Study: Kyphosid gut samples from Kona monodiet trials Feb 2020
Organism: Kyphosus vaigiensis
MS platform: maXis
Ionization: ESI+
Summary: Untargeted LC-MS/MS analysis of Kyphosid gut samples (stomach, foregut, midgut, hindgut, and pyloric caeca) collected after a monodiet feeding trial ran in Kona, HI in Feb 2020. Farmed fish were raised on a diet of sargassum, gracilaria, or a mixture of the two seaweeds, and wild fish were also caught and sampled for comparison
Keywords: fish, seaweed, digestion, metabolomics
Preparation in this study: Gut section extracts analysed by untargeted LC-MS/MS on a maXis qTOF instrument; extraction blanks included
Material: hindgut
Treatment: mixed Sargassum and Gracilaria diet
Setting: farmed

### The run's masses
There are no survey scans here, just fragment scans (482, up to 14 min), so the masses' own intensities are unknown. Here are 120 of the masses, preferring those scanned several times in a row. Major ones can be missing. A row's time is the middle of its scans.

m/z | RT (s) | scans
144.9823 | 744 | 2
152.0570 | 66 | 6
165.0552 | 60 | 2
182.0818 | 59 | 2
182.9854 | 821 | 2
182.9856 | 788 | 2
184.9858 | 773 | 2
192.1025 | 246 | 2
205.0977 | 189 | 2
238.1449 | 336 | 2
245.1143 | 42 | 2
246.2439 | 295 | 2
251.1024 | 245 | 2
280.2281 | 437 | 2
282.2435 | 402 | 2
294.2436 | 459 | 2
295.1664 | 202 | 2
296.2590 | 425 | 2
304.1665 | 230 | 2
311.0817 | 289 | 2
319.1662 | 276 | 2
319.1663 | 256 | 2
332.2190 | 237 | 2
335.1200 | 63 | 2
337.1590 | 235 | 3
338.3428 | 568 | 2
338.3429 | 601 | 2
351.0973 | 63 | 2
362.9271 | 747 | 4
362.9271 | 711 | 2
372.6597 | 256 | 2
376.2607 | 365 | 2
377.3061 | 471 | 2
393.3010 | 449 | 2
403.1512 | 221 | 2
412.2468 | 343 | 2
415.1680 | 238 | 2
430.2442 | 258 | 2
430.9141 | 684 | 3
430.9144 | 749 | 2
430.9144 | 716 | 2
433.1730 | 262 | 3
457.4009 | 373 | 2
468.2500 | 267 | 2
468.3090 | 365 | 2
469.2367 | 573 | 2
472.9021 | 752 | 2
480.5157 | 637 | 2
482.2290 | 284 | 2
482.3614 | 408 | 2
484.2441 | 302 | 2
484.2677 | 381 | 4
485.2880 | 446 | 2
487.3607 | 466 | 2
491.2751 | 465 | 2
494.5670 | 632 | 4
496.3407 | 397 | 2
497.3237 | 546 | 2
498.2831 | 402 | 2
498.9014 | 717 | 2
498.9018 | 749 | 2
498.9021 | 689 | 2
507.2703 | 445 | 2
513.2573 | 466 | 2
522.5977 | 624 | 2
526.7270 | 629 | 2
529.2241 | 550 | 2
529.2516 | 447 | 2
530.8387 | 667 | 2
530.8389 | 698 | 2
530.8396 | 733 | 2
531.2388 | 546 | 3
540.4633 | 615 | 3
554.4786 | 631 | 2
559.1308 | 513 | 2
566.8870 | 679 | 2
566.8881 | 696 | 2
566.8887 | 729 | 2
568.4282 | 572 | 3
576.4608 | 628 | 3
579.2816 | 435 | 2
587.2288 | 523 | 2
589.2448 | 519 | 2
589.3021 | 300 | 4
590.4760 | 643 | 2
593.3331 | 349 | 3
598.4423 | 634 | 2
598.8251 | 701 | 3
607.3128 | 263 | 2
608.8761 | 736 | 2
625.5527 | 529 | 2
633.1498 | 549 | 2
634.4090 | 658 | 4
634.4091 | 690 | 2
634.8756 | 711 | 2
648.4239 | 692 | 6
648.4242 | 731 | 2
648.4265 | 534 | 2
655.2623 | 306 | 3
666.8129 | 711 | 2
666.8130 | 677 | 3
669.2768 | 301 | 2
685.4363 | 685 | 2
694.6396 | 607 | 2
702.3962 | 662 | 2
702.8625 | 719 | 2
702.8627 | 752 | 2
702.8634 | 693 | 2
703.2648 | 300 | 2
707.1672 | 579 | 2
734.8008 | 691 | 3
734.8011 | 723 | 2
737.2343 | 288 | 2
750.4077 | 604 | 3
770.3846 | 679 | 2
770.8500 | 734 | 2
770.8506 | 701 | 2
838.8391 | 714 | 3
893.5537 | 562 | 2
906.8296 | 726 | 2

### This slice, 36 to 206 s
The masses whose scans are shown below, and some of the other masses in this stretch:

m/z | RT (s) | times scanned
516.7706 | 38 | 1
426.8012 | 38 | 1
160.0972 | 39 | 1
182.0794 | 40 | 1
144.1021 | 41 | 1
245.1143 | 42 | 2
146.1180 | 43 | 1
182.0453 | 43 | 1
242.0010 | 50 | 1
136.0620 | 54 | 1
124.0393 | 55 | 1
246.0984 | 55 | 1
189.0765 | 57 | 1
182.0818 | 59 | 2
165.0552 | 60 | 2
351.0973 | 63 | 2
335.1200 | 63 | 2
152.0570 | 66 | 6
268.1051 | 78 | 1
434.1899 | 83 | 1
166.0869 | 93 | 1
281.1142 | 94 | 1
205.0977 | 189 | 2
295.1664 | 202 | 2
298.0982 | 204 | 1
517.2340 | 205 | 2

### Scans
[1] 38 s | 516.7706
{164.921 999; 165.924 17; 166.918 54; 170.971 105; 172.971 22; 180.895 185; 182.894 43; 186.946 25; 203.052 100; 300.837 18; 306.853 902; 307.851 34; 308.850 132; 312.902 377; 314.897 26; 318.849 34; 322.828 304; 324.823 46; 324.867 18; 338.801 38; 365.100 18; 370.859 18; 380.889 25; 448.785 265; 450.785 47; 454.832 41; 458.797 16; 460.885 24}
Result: Reads as inorganic or metal-containing ion. Estimated probability 0.80.

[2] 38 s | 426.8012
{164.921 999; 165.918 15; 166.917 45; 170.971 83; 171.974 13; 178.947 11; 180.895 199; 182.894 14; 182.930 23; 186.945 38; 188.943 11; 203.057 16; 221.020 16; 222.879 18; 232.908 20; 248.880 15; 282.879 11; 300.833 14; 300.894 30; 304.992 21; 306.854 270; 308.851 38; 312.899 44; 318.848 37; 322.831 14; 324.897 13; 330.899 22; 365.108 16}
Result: Reads as inorganic or metal-containing ion. Estimated probability 0.65.

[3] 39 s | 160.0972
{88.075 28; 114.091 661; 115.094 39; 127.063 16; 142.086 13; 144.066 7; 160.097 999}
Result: C7H14NO3+; most likely C7H13NO3 as [M+H]+. No structure assigned. Estimated probability 0.99.
Annotated peaks:
  160.097: C7H14NO3+ (precursor)
  114.091: C6H12NO+ loss of CH2O2
  88.075: C4H10NO+ loss of C3H4O2
Structure candidates for C7H13NO3 [M+H]+, most likely first:
  Betonicine, C[N+]1(C)CC(O)CC1C(=O)[O-] 26%
  1-ethyl-4-hydroxypyrrolidine-2-carboxylic acid, CCN1CC(O)CC1C(=O)O 6%
  4-hydroxy-1-methylpiperidine-2-carboxylic acid, CN1CCC(O)CC1C(=O)O 3%
  not listed 65%

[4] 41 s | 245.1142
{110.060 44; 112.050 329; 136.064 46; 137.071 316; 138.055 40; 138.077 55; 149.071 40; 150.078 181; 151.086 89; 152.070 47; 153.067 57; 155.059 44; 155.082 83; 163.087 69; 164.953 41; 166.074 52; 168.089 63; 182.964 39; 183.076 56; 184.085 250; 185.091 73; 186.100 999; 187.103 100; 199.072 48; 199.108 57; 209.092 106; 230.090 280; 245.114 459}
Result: [M+H]+ of C10H16N2O5, probably Palythine, COC1=C(NCC(=O)O)CC(O)(CO)CC1=N. Estimated probability 0.81.
Annotated peaks:
  245.114: C10H17N2O5+ (precursor)
  230.090: C9H14N2O5+•
  209.092: C10H13N2O3+ loss of 2 H2O
  199.108: C9H15N2O3+ loss of CH2O2
  185.091: C8H13N2O3+ loss of C2H4O2
  184.085: C8H12N2O3+•
  183.076: C8H11N2O3+ loss of C2H6O2
  163.087: C9H11N2O+
  155.082: C7H11N2O2+ loss of C3H6O3
  153.067: C7H9N2O2+ loss of C3H8O3
  152.070: C8H10NO2+ loss of C2H7NO3
  151.086: C8H11N2O+ loss of C2H6O4
  150.078: C8H10N2O+•
  149.071: C8H9N2O+
  137.071: C7H9N2O+
  110.060: C6H8NO+
Structure candidates for C10H16N2O5 [M+H]+, most likely first:
  Palythine, COC1=C(NCC(=O)O)CC(O)(CO)CC1=N 81%
  not listed 19%

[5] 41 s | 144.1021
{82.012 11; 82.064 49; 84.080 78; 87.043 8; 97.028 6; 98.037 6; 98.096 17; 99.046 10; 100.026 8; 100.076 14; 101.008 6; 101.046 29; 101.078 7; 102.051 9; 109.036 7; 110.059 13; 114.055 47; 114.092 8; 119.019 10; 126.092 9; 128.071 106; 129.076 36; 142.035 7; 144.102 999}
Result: The ion is C7H14NO2+. Possibly formed in the source. Estimated probability 1.00.
Annotated peaks:
  144.102: C7H14NO2+ (precursor)
  128.071: C6H10NO2+ loss of CH4
  126.092: C7H12NO+ loss of H2O
  114.092: C6H12NO+ loss of CH2O
  114.055: C5H8NO2+ loss of C2H6
  100.076: C5H10NO+ loss of C2H4O
  98.096: C6H12N+ loss of CH2O2
  84.080: C5H10N+ loss of C2H4O2
  82.064: C5H8N+ loss of C2H6O2

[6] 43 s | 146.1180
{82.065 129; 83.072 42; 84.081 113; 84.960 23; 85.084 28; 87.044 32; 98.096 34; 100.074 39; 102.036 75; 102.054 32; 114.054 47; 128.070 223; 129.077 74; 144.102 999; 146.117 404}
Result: The ion is C7H16NO2+.

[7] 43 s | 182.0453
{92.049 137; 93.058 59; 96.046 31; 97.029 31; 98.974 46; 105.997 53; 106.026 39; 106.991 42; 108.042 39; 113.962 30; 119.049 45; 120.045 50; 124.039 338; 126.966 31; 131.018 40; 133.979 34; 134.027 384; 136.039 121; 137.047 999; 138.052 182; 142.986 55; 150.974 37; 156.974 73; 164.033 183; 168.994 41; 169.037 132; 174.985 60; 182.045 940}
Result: C8H8NO4+; most likely C8H7NO4 as [M+H]+. No structure assigned. Estimated probability 0.96.
Annotated peaks:
  182.045: C8H8NO4+ (precursor)
  169.037: C7H7NO4+•
  137.047: C7H7NO2+•
  136.039: C7H6NO2+ loss of CH2O2
  124.039: C6H6NO2+ loss of C2H2O2
  120.045: C7H6NO+ loss of CH2O3
  92.049: C6H6N+ loss of C2H2O4
Structure candidates for C8H7NO4 [M+H]+, most likely first:
  1-carboxymethylpyridinium-3-carboxylate, O=C(O)C[n+]1cccc(C(=O)[O-])c1 7%
  2-pyridin-3-ylpropanedioic acid, O=C(O)C(C(=O)O)c1cccnc1 3%
  not listed 90%

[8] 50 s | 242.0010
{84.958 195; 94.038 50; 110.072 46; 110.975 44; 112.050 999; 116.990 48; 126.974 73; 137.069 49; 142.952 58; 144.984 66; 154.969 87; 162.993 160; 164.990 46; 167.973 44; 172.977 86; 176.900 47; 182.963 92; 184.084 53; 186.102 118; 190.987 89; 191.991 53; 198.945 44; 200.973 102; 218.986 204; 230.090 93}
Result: Reads as inorganic or metal-containing ion. A better scan would help confirm this. Estimated probability 0.77.

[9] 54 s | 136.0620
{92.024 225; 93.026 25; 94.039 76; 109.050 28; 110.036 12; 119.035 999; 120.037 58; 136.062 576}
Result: The ion is C5H6N5+. Estimated probability 1.00. Likely class: Imidazopyrimidines.
Annotated peaks:
  136.062: C5H6N5+ (precursor)
  119.035: C5H3N4+ loss of NH3
  94.039: C4H4N3+ loss of CH2N2
  92.024: C4H2N3+ loss of CH4N2

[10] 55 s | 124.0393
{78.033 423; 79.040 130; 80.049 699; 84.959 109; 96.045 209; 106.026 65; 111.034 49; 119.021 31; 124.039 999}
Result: [M+H]+ of C6H5NO2, probably nicotinic acid, O=C(O)c1cccnc1. Estimated probability 0.89. Likely class: Pyridines and derivatives.
Annotated peaks:
  124.039: C6H6NO2+ (precursor)
  96.045: C5H6NO+ loss of CO
  80.049: C5H6N+ loss of CO2
  78.033: C5H4N+ loss of CH2O2
Structure candidates for C6H5NO2 [M+H]+, most likely first:
  nicotinic acid, O=C(O)c1cccnc1 89%
  not listed 11%

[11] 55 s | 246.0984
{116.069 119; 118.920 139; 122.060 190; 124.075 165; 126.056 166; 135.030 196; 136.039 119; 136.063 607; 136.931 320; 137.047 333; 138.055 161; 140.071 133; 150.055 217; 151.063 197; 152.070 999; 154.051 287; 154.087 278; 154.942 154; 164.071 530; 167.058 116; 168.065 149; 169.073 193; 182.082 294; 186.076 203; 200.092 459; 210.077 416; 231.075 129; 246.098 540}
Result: Tentatively Mycosporine glycine, COC1=C(NCC(=O)O)CC(O)(CO)CC1=O (C10H15NO6, [M+H]+). Estimated probability 0.54.
Annotated peaks:
  246.098: C10H16NO6+ (precursor)
  210.077: C10H12NO4+ loss of 2 H2O
  200.092: C9H14NO4+ loss of CH2O2
  186.076: C8H12NO4+ loss of C2H4O2
  182.082: C9H12NO3+ loss of CH2O2 + H2O
  169.073: C8H11NO3+•
  168.065: C8H10NO3+ loss of C2H6O3
  167.058: C8H9NO3+•
  164.071: C9H10NO2+
  154.087: C8H12NO2+ loss of C2H4O4
  152.070: C8H10NO2+ loss of C2H6O4
  151.063: C8H9NO2+•
  150.055: C8H8NO2+
  140.071: C7H10NO2+
  138.055: C7H8NO2+
  137.047: C7H7NO2+•
  136.039: C7H6NO2+
  135.030: C7H5NO2+•
  126.056: C6H8NO2+
  124.075: C7H10NO+
  122.060: C7H8NO+
Structure candidates for C10H15NO6 [M+H]+, most likely first:
  Mycosporine glycine, COC1=C(NCC(=O)O)CC(O)(CO)CC1=O 54%
  not listed 46%

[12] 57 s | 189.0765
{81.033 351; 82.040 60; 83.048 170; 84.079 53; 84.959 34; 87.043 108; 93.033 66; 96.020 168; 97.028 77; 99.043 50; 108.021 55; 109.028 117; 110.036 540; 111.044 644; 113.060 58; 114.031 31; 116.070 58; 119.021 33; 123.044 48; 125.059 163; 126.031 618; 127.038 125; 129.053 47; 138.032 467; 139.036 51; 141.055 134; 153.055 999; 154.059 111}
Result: C8H13O5+; most likely C8H12O5 as [M+H]+. No structure assigned. Estimated probability 0.88.
Annotated peaks:
  153.055: C8H9O3+ loss of 2 H2O
  141.055: C7H9O3+ loss of CH4O2
  138.032: C7H6O3+•
  126.031: C6H6O3+•
  125.059: C7H9O2+ loss of CH2O2 + H2O
  123.044: C7H7O2+
  113.060: C6H9O2+ loss of C2H4O3
  111.044: C6H7O2+ loss of C2H6O3
  110.036: C6H6O2+•
  109.028: C6H5O2+
  99.043: C5H7O2+ loss of C3H6O3
  97.028: C5H5O2+ loss of C3H8O3
  96.020: C5H4O2+•
  93.033: C6H5O+
  87.043: C4H7O2+
  81.033: C5H5O+
Structure candidates for C8H12O5 [M+H]+, most likely first:
  COC1=C(OC)C(O)(CO)CC1=O (in silico) 12%
  4-deoxygadusol, COC1=C(O)CC(O)(CO)CC1=O 6%
  COC1=C(O)C(=O)CC1C(O)CO 4%
  not listed 78%

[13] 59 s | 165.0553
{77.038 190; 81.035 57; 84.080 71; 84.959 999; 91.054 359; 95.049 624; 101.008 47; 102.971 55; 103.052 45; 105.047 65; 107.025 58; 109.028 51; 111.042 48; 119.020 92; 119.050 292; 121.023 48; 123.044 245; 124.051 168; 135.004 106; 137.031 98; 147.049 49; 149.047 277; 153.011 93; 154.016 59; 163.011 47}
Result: Ion formula probably C9H9O3+. Estimated probability 0.78.
Annotated peaks:
  124.051: C7H8O2+•
  123.044: C7H7O2+ loss of C2H2O
  119.050: C8H7O+ loss of CH2O2
  109.028: C6H5O2+ loss of C3H4O
  95.049: C6H7O+ loss of C3H2O2
  91.054: C7H7+ loss of C2H2O3
  77.038: C6H5+ loss of C3H4O3

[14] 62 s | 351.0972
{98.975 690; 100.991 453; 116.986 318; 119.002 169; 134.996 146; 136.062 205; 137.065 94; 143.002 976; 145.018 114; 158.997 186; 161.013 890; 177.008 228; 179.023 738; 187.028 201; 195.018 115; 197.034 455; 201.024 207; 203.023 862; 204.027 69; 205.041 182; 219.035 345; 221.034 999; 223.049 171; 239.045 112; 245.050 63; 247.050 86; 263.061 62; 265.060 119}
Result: Likely calcium adduct ion: CaC12H23O9+. Estimated probability 0.80.

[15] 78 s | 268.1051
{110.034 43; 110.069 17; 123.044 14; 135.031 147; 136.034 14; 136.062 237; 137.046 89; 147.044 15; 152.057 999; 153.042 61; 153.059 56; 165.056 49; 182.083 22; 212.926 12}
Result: C10H14N5O4+; most likely C10H13N5O4 as [M+H]+. No structure assigned. Estimated probability 0.95.
Annotated peaks:
  153.042: C5H5N4O2+
  152.057: C5H6N5O+
  137.046: C5H5N4O+
  136.062: C5H6N5+
  135.031: C5H3N4O+
  110.034: C4H4N3O+
Structure candidates for C10H13N5O4 [M+H]+, most likely first:
  2'-Deoxyguanosine, N=c1nc(O)c2ncn(C3CC(O)C(CO)O3)c2[nH]1 14%
  not listed 86%

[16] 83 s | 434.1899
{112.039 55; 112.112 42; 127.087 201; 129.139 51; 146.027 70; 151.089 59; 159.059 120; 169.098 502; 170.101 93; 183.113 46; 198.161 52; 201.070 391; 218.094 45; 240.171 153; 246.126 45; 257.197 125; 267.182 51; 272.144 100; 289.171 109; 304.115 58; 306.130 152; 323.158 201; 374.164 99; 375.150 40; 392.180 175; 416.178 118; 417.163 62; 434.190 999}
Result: C17H32N5O4S2+; most likely C17H31N5O4S2 as [M+H]+. No structure assigned. Estimated probability 0.83.
Annotated peaks:
  434.190: C17H32N5O4S2+ (precursor)
  417.163: C17H29N4O4S2+ loss of NH3
  416.178: C17H30N5O3S2+ loss of H2O
  375.150: C15H27N4O3S2+ loss of C2H5NO
  323.158: C12H27N4O2S2+
  306.130: C12H24N3O2S2+
  304.115: C12H22N3O2S2+
  267.182: C13H23N4O2+
  257.197: C12H25N4O2+
  246.126: C10H20N3O2S+
  240.171: C12H22N3O2+
  183.113: C9H15N2O2+
  159.059: C6H11N2OS+
  146.027: C5H8NO2S+
  129.139: C7H17N2+
  127.087: C6H11N2O+
  112.112: C7H14N+
  112.039: C5H6NO2+

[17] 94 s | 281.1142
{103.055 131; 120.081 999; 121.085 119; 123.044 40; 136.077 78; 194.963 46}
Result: C13H17N2O5+; most likely C13H16N2O5 as [M+H]+. No structure assigned. Estimated probability 0.98.
Annotated peaks:
  136.077: C8H10NO+
  120.081: C8H10N+
  103.055: C8H7+
Structure candidates for C13H16N2O5 [M+H]+, most likely first:
  H-phe-asp-oh, NC(Cc1ccccc1)C(=O)NC(CC(=O)O)C(=O)O 23%
  Asp-Phe, NC(CC(=O)O)C(=O)NC(Cc1ccccc1)C(=O)O 4%
  CC(NC(=O)NC(Cc1ccccc1)C(=O)O)C(=O)O (in silico) 3%
  not listed 70%

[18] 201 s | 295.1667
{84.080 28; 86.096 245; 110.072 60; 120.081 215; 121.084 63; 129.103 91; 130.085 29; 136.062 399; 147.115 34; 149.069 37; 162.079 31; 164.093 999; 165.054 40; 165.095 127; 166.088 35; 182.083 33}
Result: Ion formula probably C15H23N2O4+. A better scan would help confirm this.

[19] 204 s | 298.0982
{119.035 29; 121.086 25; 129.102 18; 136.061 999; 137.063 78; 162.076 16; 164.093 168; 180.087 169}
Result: [M+H]+ of C11H15N5O3S, probably 5'-methylthioadenosine, CSCC1OC(n2cnc3c(N)ncnc32)C(O)C1O. Estimated probability 0.71.
Annotated peaks:
  180.087: C7H10N5O+
  164.093: C7H10N5+
  136.061: C5H6N5+ protonated adenine
Structure candidates for C11H15N5O3S [M+H]+, most likely first:
  5'-methylthioadenosine, CSCC1OC(n2cnc3c(N)ncnc32)C(O)C1O 71%
  not listed 29%

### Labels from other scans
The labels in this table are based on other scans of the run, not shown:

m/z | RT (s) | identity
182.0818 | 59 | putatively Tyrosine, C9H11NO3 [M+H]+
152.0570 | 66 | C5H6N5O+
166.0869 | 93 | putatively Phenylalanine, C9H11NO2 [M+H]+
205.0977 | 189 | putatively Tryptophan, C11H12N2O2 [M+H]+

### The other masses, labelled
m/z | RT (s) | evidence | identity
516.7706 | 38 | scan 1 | probably an inorganic or metal-containing ion
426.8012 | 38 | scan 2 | probably an inorganic or metal-containing ion
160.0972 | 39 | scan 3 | probably C7H13NO3 [M+H]+
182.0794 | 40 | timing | probably [M+Na]+ of the molecule that gives 160.0972 (C7H13NO3)
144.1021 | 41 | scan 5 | C7H14NO2+
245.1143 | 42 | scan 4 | likely Palythine, C10H16N2O5 [M+H]+
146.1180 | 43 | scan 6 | probably C7H16NO2+
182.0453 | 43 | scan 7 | probably C8H7NO4 [M+H]+
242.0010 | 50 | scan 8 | probably an inorganic or metal-containing ion
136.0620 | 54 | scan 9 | C5H6N5+
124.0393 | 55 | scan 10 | likely nicotinic acid, C6H5NO2 [M+H]+
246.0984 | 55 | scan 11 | tentatively Mycosporine glycine, C10H15NO6 [M+H]+
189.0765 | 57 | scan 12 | probably C8H12O5 [M+H]+
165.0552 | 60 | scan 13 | tentatively C9H9O3+
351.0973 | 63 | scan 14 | probably a calcium adduct ion
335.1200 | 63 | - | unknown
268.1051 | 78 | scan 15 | probably C10H13N5O4 [M+H]+
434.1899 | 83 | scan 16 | probably C17H31N5O4S2 [M+H]+
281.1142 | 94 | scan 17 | probably C13H16N2O5 [M+H]+
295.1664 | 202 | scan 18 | tentatively C15H23N2O4+
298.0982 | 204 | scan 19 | likely 5'-methylthioadenosine, C11H15N5O3S [M+H]+
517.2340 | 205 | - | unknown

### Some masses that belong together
- At 39 s, 2 masses probably come from one molecule, C7H13NO3: 160.0972 [M+H]+ and 182.0794 [M+Na]+.